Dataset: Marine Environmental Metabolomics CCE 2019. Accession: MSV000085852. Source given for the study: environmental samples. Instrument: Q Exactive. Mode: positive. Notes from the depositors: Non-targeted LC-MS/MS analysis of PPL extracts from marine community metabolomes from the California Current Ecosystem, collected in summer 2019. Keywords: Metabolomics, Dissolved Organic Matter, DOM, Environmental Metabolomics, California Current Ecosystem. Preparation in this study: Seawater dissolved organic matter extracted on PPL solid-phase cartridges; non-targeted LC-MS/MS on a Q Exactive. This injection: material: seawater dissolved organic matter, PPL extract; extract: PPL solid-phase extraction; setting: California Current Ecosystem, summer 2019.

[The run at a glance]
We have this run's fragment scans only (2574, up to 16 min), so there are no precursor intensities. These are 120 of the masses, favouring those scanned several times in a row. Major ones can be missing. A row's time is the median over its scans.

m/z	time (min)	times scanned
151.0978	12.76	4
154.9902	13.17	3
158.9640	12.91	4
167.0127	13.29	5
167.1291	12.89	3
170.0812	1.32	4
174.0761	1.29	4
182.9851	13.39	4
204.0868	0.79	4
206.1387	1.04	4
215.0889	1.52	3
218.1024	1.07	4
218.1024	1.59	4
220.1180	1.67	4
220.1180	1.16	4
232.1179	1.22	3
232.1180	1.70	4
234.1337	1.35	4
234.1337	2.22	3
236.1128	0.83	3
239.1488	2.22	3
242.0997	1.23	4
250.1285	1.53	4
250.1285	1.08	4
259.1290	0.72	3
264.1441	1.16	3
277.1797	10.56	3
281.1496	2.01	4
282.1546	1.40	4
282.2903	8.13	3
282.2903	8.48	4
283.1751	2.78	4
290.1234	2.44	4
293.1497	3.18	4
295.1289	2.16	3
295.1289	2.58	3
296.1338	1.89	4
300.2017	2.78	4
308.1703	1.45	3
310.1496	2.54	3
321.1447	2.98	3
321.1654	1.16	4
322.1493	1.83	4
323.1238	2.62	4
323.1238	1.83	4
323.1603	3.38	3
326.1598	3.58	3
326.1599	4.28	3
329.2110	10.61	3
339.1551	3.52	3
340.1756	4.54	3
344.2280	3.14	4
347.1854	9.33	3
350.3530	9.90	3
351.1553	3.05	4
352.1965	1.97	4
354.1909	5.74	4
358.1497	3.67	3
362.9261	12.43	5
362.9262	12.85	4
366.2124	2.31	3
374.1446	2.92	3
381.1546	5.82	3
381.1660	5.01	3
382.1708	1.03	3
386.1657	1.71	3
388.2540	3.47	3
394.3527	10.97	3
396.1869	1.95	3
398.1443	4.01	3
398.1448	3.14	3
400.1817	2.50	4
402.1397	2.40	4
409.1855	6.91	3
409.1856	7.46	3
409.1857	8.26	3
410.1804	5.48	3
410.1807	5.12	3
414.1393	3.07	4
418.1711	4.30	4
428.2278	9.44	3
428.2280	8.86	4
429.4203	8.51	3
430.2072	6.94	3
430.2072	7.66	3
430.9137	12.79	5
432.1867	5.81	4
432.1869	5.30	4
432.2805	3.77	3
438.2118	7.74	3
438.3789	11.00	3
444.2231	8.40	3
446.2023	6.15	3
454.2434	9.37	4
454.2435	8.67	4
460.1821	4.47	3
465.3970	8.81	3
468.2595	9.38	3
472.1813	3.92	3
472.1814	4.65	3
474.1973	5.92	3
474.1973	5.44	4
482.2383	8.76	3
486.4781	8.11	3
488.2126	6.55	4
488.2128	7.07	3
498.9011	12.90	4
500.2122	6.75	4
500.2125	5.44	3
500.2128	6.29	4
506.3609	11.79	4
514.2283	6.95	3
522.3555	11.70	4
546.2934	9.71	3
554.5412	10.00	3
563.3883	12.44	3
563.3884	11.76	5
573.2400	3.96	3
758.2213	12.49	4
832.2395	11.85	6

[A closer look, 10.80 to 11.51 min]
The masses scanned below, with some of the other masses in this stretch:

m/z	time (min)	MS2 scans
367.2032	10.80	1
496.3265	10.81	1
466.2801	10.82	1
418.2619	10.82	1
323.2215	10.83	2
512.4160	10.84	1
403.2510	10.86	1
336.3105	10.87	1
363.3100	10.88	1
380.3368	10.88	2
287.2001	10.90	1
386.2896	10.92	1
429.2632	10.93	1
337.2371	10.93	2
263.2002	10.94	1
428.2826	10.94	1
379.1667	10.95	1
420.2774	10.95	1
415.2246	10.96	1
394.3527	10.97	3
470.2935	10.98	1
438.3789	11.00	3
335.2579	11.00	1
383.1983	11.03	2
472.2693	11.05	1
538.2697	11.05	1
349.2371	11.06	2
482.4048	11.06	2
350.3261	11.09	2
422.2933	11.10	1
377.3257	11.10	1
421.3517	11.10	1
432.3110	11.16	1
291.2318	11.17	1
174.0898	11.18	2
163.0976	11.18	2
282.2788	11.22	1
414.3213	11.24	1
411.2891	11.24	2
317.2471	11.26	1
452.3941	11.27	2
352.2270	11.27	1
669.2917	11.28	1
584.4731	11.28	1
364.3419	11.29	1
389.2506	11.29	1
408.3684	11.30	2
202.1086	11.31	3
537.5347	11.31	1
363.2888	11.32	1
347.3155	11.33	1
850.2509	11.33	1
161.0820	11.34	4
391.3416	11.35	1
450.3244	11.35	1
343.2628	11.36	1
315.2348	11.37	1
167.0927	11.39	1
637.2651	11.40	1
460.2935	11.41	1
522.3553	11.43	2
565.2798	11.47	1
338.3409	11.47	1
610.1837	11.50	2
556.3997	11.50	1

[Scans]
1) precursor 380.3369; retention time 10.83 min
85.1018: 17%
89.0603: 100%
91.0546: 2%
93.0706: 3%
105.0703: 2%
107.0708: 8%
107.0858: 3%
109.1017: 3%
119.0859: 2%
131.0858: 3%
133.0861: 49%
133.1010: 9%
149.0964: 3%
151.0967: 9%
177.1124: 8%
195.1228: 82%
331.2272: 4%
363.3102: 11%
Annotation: [M+NH4]+ of C20H42O5; probably 3,6,9,12-Tetraoxatetracosan-1-ol, CCCCCCCCCCCCOCCOCCOCCOCCO or a near isomer. Class: Organooxygen compounds.
Peaks:
  85.1018 C6H13+
  107.0708 C4H11O3+
  133.1010 C10H13+
  151.0967 C6H15O4+
  195.1228 C8H19O5+

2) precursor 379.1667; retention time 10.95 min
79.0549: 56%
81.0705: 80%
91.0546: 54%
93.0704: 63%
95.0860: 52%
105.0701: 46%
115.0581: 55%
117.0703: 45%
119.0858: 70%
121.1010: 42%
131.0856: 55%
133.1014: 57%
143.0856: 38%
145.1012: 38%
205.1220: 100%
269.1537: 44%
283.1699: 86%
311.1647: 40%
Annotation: Fragments with one fitting formula: 145.1012 C11H13+, 143.0856 C11H11+, 133.1014 C10H13+, 131.0856 C10H11+, 121.1010 C9H13+, 119.0858 C9H11+, 117.0703 C9H9+, 105.0701 C8H9+, 95.0860 C7H11+, 93.0704 C7H9+, 91.0546 C7H7+, 81.0705 C6H9+, 79.0549 C6H7+. Possible markers: 91.0546 (benzyl or tropylium).

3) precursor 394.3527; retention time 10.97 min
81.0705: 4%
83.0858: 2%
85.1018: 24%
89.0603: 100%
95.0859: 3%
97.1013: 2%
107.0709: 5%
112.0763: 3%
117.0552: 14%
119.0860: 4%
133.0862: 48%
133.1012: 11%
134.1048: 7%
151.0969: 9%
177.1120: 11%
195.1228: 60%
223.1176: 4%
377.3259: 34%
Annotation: C21H48NO5+; most likely C21H44O5 as [M+NH4]+. No structure assigned.
Peaks:
  81.0705 C6H9+
  85.1018 C6H13+
  107.0709 C4H11O3+
  117.0552 C5H9O3+
  133.1012 C10H13+
  151.0969 C6H15O4+
  195.1228 C8H19O5+
Ranked candidates for C21H44O5 [M+NH4]+:
  2-[2-[2-(2-tridecoxyethoxy)ethoxy]ethoxy]ethanol, CCCCCCCCCCCCCOCCOCCOCCOCCO (13%)
  2-[2-[2-(2-tridecan-7-yloxyethoxy)ethoxy]ethoxy]ethanol, CCCCCCC(CCCCCC)OCCOCCOCCOCCO (6%)
  CCCCCCCCCCCC(C)OCCOCCOCCOCCO (in silico) (4%)
  other (77%)

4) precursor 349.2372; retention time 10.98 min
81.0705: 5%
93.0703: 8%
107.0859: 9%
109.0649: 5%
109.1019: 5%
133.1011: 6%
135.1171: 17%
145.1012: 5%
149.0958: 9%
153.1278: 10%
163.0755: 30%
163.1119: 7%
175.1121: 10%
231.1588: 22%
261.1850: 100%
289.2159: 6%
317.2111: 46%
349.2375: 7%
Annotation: C21H33O4+; most likely C21H32O4 as [M+H]+. No structure assigned.
Peaks:
  81.0705 C6H9+
  93.0703 C7H9+
  107.0859 C8H11+
  109.0649 C7H9O+
  109.1019 C8H13+
  133.1011 C10H13+
  135.1171 C10H15+
  145.1012 C11H13+
  149.0958 C10H13O+
  153.1278 C10H17O+
  163.0755 C10H11O2+
  163.1119 C11H15O+
  175.1121 C12H15O+
  261.1850 C17H25O2+ (loss of C4H8O2)
  317.2111 C20H29O3+ (loss of CH4O)
  349.2375 C21H33O4+ (precursor)

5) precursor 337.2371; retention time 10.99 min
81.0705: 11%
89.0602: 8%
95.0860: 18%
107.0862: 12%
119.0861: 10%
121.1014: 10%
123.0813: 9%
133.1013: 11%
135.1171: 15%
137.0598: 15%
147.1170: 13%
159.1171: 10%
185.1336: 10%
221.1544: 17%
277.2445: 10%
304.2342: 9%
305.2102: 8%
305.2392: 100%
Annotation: C20H33O4+; most likely C20H32O4 as [M+H]+. No structure assigned.
Peaks:
  81.0705 C6H9+
  95.0860 C7H11+
  107.0862 C8H11+
  119.0861 C9H11+
  121.1014 C9H13+
  123.0813 C8H11O+
  133.1013 C10H13+
  135.1171 C10H15+
  137.0598 C8H9O2+
  147.1170 C11H15+
  159.1171 C12H15+
  185.1336 C14H17+
  221.1544 C14H21O2+

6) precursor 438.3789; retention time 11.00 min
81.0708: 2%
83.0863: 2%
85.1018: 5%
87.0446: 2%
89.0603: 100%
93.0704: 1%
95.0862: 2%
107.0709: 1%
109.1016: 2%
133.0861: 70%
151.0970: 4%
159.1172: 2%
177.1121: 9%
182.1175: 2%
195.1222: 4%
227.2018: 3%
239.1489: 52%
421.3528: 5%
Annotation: C23H52NO6+; most likely C23H48O6 as [M+NH4]+. No structure assigned. Class: Organooxygen compounds.
Peaks:
  85.1018 C6H13+
  151.0970 C6H15O4+
  239.1489 C10H23O6+
  421.3528 C23H49O6+ (loss of NH3)
Ranked candidates for C23H48O6 [M+NH4]+:
  2-[2-[2-[2-(2-tridecoxyethoxy)ethoxy]ethoxy]ethoxy]ethanol, CCCCCCCCCCCCCOCCOCCOCCOCCOCCO (22%)
  CCCCCCCCCCCC(C)OCCOCCOCCOCCOCCO (in silico) (5%)
  other (73%)

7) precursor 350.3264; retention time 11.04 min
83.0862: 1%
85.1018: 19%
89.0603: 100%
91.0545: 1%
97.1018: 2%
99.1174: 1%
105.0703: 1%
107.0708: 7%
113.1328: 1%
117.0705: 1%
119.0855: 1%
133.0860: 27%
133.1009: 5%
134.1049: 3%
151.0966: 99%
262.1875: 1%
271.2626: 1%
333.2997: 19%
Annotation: Tentatively 2-[2-(2-tridecoxyethoxy)ethoxy]ethanol, CCCCCCCCCCCCCOCCOCCOCCO or a related isomer (C19H40O4, [M+NH4]+). Class: Organooxygen compounds.
Peaks:
  85.1018 C6H13+
  107.0708 C4H11O3+
  133.1009 C10H13+
  151.0966 C6H15O4+

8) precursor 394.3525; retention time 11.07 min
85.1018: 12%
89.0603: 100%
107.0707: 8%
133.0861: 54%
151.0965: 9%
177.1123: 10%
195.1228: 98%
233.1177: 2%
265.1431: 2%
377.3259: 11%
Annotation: C21H48NO5+; most likely C21H44O5 as [M+NH4]+. No structure assigned.
Peaks:
  85.1018 C6H13+
  107.0707 C4H11O3+
  151.0965 C6H15O4+
  195.1228 C8H19O5+
Ranked candidates for C21H44O5 [M+NH4]+:
  2-[2-[2-(2-tridecoxyethoxy)ethoxy]ethoxy]ethanol, CCCCCCCCCCCCCOCCOCCOCCOCCO (13%)
  2-[2-[2-(2-tridecan-7-yloxyethoxy)ethoxy]ethoxy]ethanol, CCCCCCC(CCCCCC)OCCOCCOCCOCCO (6%)
  CCCCCCCCCCCC(C)OCCOCCOCCOCCO (in silico) (4%)
  other (77%)

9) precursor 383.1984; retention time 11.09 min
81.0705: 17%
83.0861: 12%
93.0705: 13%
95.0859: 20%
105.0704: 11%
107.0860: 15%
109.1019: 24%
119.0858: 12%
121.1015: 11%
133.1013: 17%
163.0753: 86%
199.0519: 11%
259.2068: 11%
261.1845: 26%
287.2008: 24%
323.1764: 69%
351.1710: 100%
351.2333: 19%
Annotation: Fragments with one fitting formula: 133.1013 C10H13+, 121.1015 C9H13+, 119.0858 C9H11+, 109.1019 C8H13+, 107.0860 C8H11+, 105.0704 C8H9+, 95.0859 C7H11+, 93.0705 C7H9+, 83.0861 C6H11+, 81.0705 C6H9+.

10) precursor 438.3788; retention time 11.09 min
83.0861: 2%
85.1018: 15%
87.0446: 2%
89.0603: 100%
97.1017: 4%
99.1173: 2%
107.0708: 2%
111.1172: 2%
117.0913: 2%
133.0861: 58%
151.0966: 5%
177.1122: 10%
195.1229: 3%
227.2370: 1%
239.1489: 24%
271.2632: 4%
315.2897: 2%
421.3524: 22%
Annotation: C23H52NO6+; most likely C23H48O6 as [M+NH4]+. No structure assigned.
Peaks:
  85.1018 C6H13+
  151.0966 C6H15O4+
  239.1489 C10H23O6+
  421.3524 C23H49O6+ (loss of NH3)

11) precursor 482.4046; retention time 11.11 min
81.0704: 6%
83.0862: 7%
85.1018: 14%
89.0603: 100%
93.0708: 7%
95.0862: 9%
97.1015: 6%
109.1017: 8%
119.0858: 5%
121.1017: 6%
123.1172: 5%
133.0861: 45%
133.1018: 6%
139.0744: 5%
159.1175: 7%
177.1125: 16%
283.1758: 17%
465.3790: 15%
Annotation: C25H56NO7+; most likely C25H52O7 as [M+NH4]+. No structure assigned.
Peaks:
  81.0704 C6H9+
  83.0862 C6H11+
  85.1018 C6H13+
  93.0708 C7H9+
  95.0862 C7H11+
  97.1015 C7H13+
  109.1017 C8H13+
  119.0858 C9H11+
  121.1017 C9H13+
  123.1172 C9H15+
  133.1018 C10H13+
  159.1175 C12H15+
  283.1758 C12H27O7+
  465.3790 C25H53O7+ (loss of NH3)
Ranked candidates for C25H52O7 [M+NH4]+:
  CCCCCCCCCCCCCOCCOCCOCCOCCOCCOCCO (13%)
  CCCCCCCCCCCC(C)OCCOCCOCCOCCOCCOCCO (in silico) (7%)
  other (80%)

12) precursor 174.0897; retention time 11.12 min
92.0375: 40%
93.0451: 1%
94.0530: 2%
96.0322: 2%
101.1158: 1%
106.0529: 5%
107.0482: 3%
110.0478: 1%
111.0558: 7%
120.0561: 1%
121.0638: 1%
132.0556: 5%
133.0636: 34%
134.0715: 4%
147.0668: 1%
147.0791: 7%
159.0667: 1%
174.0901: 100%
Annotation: Mass differences fit HCN to 147.0791. Fragments with one fitting formula: 134.0715 C7H8N3+, 132.0556 C7H6N3+, 111.0558 C5H7N2O+.

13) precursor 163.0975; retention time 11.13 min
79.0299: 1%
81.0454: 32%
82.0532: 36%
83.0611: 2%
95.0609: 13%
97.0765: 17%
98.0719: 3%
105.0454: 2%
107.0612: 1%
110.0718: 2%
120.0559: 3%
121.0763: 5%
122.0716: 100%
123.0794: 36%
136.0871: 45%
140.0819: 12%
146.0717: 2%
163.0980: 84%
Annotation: The ion is C8H11N4+.
Peaks:
  81.0454 C4H5N2+ (loss of C4H6N2)
  95.0609 C5H7N2+ (loss of C3H4N2)
  97.0765 C5H9N2+ (loss of C3H2N2)
  121.0763 C7H9N2+ (loss of CH2N2)
  122.0716 C6H8N3+ (loss of C2H3N)
  123.0794 C6H9N3+•
  136.0871 C7H10N3+ (loss of HCN)
  163.0980 C8H11N4+ (precursor)

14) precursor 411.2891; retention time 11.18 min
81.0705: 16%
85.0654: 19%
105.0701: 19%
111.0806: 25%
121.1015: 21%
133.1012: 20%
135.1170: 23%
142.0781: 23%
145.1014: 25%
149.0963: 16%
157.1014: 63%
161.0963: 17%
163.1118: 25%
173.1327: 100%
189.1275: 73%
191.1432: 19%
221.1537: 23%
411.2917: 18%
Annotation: The ion is C27H39O3+.
Peaks:
  81.0705 C6H9+
  85.0654 C5H9O+
  105.0701 C8H9+
  111.0806 C7H11O+
  121.1015 C9H13+
  133.1012 C10H13+
  135.1170 C10H15+
  142.0781 C11H10+•
  145.1014 C11H13+
  149.0963 C10H13O+
  157.1014 C12H13+
  161.0963 C11H13O+
  163.1118 C11H15O+
  173.1327 C13H17+
  189.1275 C13H17O+
  191.1432 C13H19O+
  221.1537 C14H21O2+
  411.2917 C27H39O3+ (precursor)

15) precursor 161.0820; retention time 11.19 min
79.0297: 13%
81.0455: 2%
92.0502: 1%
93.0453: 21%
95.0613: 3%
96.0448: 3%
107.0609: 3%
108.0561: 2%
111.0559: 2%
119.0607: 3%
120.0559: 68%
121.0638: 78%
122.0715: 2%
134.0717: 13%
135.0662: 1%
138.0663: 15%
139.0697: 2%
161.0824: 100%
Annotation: The ion is C8H9N4+.
Peaks:
  79.0297 C4H3N2+ (loss of C4H6N2)
  93.0453 C5H5N2+ (loss of C3H4N2)
  107.0609 C6H7N2+ (loss of C2H2N2)
  119.0607 C7H7N2+ (loss of CH2N2)
  120.0559 C6H6N3+ (loss of C2H3N)
  121.0638 C6H7N3+•
  134.0717 C7H8N3+ (loss of HCN)
  161.0824 C8H9N4+ (precursor)

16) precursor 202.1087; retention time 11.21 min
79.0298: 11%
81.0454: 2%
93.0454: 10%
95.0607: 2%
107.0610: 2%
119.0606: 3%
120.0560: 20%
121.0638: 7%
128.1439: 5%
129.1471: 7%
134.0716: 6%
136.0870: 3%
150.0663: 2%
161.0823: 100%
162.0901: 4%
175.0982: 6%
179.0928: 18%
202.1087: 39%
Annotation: The ion is C10H12N5+.
Peaks:
  79.0298 C4H3N2+
  93.0454 C5H5N2+
  120.0560 C6H6N3+ (loss of C4H6N2)
  134.0716 C7H8N3+ (loss of C3H4N2)
  161.0823 C8H9N4+ (loss of C2H3N)
  175.0982 C9H11N4+ (loss of HCN)
  202.1087 C10H12N5+ (precursor)

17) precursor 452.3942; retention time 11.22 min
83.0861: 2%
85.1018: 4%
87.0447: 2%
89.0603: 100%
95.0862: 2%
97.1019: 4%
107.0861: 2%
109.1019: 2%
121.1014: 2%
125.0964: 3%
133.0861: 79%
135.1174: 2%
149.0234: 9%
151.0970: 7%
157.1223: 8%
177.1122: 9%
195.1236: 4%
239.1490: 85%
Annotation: [M+NH4]+ of C24H50O6; probably CCCCCCCCCCCCCCOCCOCCOCCOCCOCCO or a near isomer.
Peaks:
  151.0970 C6H15O4+
  157.1223 C9H17O2+
  195.1236 C8H19O5+
  239.1490 C10H23O6+

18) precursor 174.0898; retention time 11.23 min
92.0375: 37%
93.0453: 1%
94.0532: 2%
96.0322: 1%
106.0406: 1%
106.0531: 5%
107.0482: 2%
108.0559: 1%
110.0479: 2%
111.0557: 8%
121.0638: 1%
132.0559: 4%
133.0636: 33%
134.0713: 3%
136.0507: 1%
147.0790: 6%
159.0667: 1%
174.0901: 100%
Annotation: Mass differences fit HCN to 147.0790. Fragments with one fitting formula: 134.0713 C7H8N3+, 132.0559 C7H6N3+.

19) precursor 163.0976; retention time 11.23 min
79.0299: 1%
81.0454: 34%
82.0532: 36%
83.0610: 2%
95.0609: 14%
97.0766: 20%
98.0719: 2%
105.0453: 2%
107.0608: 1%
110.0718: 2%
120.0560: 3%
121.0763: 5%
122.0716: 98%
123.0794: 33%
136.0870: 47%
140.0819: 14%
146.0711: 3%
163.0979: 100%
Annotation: The ion is C8H11N4+.
Peaks:
  81.0454 C4H5N2+ (loss of C4H6N2)
  95.0609 C5H7N2+ (loss of C3H4N2)
  97.0766 C5H9N2+ (loss of C3H2N2)
  121.0763 C7H9N2+ (loss of CH2N2)
  122.0716 C6H8N3+ (loss of C2H3N)
  123.0794 C6H9N3+•
  136.0870 C7H10N3+ (loss of HCN)
  163.0979 C8H11N4+ (precursor)

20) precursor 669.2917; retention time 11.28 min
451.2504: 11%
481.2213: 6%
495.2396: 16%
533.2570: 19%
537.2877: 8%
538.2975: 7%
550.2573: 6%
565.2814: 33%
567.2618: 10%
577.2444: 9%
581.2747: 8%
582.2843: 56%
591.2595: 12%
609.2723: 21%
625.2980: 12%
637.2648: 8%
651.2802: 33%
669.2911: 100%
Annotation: Tentative composition C37H41N4O8+.

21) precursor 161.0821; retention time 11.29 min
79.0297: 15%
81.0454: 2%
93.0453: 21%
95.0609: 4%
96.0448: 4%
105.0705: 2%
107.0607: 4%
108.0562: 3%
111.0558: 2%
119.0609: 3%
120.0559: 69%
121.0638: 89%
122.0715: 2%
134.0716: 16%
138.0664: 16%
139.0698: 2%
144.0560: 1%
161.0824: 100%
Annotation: The ion is C8H9N4+.
Peaks:
  79.0297 C4H3N2+ (loss of C4H6N2)
  93.0453 C5H5N2+ (loss of C3H4N2)
  95.0609 C5H7N2+ (loss of C3H2N2)
  107.0607 C6H7N2+ (loss of C2H2N2)
  120.0559 C6H6N3+ (loss of C2H3N)
  121.0638 C6H7N3+•
  134.0716 C7H8N3+ (loss of HCN)
  161.0824 C8H9N4+ (precursor)

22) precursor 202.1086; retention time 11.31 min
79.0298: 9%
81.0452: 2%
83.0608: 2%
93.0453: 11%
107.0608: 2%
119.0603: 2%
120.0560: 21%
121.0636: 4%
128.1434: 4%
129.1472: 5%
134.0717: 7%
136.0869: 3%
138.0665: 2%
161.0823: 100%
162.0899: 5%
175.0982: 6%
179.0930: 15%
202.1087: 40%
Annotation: The ion is C10H12N5+.
Peaks:
  79.0298 C4H3N2+
  93.0453 C5H5N2+
  120.0560 C6H6N3+ (loss of C4H6N2)
  134.0717 C7H8N3+ (loss of C3H4N2)
  161.0823 C8H9N4+ (loss of C2H3N)
  175.0982 C9H11N4+ (loss of HCN)
  202.1087 C10H12N5+ (precursor)

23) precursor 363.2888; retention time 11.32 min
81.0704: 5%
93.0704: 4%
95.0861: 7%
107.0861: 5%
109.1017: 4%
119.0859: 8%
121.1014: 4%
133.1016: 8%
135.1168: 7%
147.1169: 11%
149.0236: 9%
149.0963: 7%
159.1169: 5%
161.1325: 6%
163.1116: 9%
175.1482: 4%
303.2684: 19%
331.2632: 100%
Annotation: C23H39O3+; most likely C23H38O3 as [M+H]+. No structure assigned.
Peaks:
  81.0704 C6H9+
  93.0704 C7H9+
  95.0861 C7H11+
  107.0861 C8H11+
  109.1017 C8H13+
  119.0859 C9H11+
  121.1014 C9H13+
  133.1016 C10H13+
  135.1168 C10H15+
  147.1169 C11H15+
  149.0963 C10H13O+
  159.1169 C12H15+
  161.1325 C12H17+
  163.1116 C11H15O+
  175.1482 C13H19+
  303.2684 C21H35O+ (loss of C2H4O2)
  331.2632 C22H35O2+ (loss of CH4O)

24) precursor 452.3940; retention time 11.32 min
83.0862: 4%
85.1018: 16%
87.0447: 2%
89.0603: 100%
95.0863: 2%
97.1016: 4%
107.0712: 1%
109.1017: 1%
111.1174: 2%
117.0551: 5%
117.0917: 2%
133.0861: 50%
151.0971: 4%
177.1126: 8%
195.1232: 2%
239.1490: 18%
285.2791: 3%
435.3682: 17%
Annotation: [M+NH4]+ of C24H50O6; probably CCCCCCCCCCCCCCOCCOCCOCCOCCOCCO or a near isomer.
Peaks:
  83.0862 C6H11+
  85.1018 C6H13+
  97.1016 C7H13+
  117.0551 C5H9O3+
  151.0971 C6H15O4+
  239.1490 C10H23O6+
  435.3682 C24H51O6+ (loss of NH3)

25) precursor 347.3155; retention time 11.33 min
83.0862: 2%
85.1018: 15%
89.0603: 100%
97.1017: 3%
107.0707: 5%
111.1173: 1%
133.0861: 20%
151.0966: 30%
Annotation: [M+H]+ of C20H42O4; probably 2-[2-(2-tetradecoxyethoxy)ethoxy]ethanol, CCCCCCCCCCCCCCOCCOCCOCCO or a near isomer. Class: Organooxygen compounds.
Peaks:
  85.1018 C6H13+
  107.0707 C4H11O3+
  151.0966 C6H15O4+

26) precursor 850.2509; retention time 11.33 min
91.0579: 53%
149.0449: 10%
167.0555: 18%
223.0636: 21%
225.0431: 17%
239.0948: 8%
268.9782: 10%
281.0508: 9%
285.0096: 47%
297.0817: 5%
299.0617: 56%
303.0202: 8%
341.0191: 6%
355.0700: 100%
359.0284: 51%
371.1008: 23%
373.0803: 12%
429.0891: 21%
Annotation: Likely siloxane background ion.

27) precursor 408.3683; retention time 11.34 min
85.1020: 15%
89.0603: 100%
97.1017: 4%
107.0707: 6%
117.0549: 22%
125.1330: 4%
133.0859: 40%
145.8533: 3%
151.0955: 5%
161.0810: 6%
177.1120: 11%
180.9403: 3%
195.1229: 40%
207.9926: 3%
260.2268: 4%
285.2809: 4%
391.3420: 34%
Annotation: Tentatively 2-[2-[2-(2-tetradecoxyethoxy)ethoxy]ethoxy]ethanol, CCCCCCCCCCCCCCOCCOCCOCCOCCO or a related isomer (C22H46O5, [M+NH4]+). Class: Organooxygen compounds.
Peaks:
  85.1020 C6H13+
  97.1017 C7H13+
  107.0707 C4H11O3+
  117.0549 C5H9O3+
  161.0810 C7H13O4+
  195.1229 C8H19O5+
  391.3420 C22H47O5+ (loss of NH3)

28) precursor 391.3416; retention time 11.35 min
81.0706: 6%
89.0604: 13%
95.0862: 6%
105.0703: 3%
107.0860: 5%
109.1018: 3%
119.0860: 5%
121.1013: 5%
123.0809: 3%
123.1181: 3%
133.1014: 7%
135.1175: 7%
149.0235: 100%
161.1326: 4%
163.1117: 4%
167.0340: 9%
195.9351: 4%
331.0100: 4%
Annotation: Comes out with scan 27, and the two masses fit one molecule, C22H46O5, as [M+NH4]+ there and [M+H]+ here. So this ion is probably C22H47O5+.

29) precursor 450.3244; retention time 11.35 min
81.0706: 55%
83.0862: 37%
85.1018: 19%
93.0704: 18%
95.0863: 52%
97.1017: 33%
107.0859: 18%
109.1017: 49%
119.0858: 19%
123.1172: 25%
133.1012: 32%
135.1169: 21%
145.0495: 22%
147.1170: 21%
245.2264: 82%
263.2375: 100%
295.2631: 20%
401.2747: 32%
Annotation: Tentative composition C23H48NO5S+.
Peaks:
  81.0706 C6H9+
  83.0862 C6H11+
  85.1018 C6H13+
  93.0704 C7H9+
  95.0863 C7H11+
  97.1017 C7H13+
  107.0859 C8H11+
  109.1017 C8H13+
  119.0858 C9H11+
  123.1172 C9H15+
  133.1012 C10H13+
  135.1169 C10H15+
  145.0495 C6H9O4+
  147.1170 C11H15+
  245.2264 C18H29+
  295.2631 C19H35O2+
  401.2747 C22H41O4S+

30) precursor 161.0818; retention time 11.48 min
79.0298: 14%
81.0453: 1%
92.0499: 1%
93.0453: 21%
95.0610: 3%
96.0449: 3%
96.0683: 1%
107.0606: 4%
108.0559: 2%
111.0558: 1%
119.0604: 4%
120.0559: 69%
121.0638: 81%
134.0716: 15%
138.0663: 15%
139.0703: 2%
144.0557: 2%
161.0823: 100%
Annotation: The ion is C8H9N4+.
Peaks:
  79.0298 C4H3N2+ (loss of C4H6N2)
  93.0453 C5H5N2+ (loss of C3H4N2)
  95.0610 C5H7N2+ (loss of C3H2N2)
  107.0606 C6H7N2+ (loss of C2H2N2)
  119.0604 C7H7N2+ (loss of CH2N2)
  120.0559 C6H6N3+ (loss of C2H3N)
  121.0638 C6H7N3+•
  134.0716 C7H8N3+ (loss of HCN)
  161.0823 C8H9N4+ (precursor)

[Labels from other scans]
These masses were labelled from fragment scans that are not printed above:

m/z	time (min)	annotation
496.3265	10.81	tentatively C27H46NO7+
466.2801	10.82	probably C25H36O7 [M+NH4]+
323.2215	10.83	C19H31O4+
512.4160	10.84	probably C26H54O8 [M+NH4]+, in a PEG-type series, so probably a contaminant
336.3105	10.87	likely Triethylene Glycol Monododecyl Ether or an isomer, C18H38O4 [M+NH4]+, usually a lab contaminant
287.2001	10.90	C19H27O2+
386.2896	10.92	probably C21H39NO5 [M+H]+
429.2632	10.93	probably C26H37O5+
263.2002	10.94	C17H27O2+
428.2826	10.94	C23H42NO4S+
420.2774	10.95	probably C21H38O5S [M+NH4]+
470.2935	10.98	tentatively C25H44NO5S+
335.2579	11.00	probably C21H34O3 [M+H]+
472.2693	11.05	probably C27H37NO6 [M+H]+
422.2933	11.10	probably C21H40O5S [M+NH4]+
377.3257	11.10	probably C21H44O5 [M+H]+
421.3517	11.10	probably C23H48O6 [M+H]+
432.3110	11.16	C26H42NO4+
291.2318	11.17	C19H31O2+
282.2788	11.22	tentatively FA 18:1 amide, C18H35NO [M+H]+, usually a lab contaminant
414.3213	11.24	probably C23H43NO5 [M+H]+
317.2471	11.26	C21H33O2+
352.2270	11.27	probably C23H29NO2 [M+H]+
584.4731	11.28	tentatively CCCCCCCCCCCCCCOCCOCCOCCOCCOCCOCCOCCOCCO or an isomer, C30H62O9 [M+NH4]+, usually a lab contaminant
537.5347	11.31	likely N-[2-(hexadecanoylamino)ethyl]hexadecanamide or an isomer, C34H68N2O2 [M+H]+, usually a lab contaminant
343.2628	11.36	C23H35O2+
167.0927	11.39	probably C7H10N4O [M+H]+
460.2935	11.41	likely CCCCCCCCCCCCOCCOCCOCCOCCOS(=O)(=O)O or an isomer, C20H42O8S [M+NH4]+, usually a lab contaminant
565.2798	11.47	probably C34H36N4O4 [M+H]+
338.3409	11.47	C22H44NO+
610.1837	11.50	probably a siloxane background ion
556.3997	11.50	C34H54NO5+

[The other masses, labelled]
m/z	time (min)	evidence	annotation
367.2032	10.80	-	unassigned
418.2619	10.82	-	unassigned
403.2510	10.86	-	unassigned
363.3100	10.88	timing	probably [M+H]+ of the molecule that gives 380.3368 (likely 3,6,9,12-Tetraoxatetracosan-1-ol or an isomer), usually a lab contaminant
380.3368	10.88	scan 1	likely 3,6,9,12-Tetraoxatetracosan-1-ol or an isomer, C20H42O5 [M+NH4]+, usually a lab contaminant
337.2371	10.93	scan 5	probably C20H32O4 [M+H]+
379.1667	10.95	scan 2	unassigned
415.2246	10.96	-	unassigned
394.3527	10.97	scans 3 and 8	probably C21H44O5 [M+NH4]+, in a PEG-type series, so probably a contaminant
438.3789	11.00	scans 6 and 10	probably C23H48O6 [M+NH4]+, in a PEG-type series, so probably a contaminant
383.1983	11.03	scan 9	unassigned
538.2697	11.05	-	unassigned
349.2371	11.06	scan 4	probably C21H32O4 [M+H]+
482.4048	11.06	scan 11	probably C25H52O7 [M+NH4]+, in a PEG-type series, so probably a contaminant
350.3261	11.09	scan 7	tentatively 2-[2-(2-tridecoxyethoxy)ethoxy]ethanol or an isomer, C19H40O4 [M+NH4]+, usually a lab contaminant
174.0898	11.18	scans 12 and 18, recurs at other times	unassigned (perhaps background, or a peak's tail)
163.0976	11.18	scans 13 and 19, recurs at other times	C8H11N4+ (perhaps background, or a peak's tail)
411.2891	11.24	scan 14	C27H39O3+
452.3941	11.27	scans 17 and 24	likely CCCCCCCCCCCCCCOCCOCCOCCOCCOCCO or an isomer, C24H50O6 [M+NH4]+, usually a lab contaminant
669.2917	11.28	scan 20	tentatively C37H41N4O8+
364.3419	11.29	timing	probably [M+NH4]+ of the molecule that gives 347.3155 (likely 2-[2-(2-tetradecoxyethoxy)ethoxy]ethanol or an isomer), usually a lab contaminant
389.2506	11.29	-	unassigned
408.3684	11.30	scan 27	tentatively 2-[2-[2-(2-tetradecoxyethoxy)ethoxy]ethoxy]ethanol or an isomer, C22H46O5 [M+NH4]+, usually a lab contaminant
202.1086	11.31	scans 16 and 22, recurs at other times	C10H12N5+ (perhaps background, or a peak's tail)
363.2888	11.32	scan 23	probably C23H38O3 [M+H]+
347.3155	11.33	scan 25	likely 2-[2-(2-tetradecoxyethoxy)ethoxy]ethanol or an isomer, C20H42O4 [M+H]+, usually a lab contaminant
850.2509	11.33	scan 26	probably a siloxane background ion
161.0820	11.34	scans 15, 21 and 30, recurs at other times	C8H9N4+ (perhaps background, or a peak's tail)
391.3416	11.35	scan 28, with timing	probably [M+H]+ of the molecule that gives 408.3684 (C22H46O5), usually a lab contaminant
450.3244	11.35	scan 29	tentatively C23H48NO5S+
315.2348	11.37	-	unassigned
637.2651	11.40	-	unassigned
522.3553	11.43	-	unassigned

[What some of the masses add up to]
- At 10.88 min, 2 masses probably come from one molecule, likely 3,6,9,12-Tetraoxatetracosan-1-ol or an isomer (C20H42O5), usually a lab contaminant: 380.3368 [M+NH4]+ and 363.3100 [M+H]+.
- At 11.30 min, 2 masses probably come from one molecule, tentatively 2-[2-[2-(2-tetradecoxyethoxy)ethoxy]ethoxy]ethanol or an isomer (C22H46O5), usually a lab contaminant: 408.3684 [M+NH4]+ and 391.3416 [M+H]+.
- At 11.33 min, 2 masses probably come from one molecule, likely 2-[2-(2-tetradecoxyethoxy)ethoxy]ethanol or an isomer (C20H42O4), usually a lab contaminant: 347.3155 [M+H]+ and 364.3419 [M+NH4]+.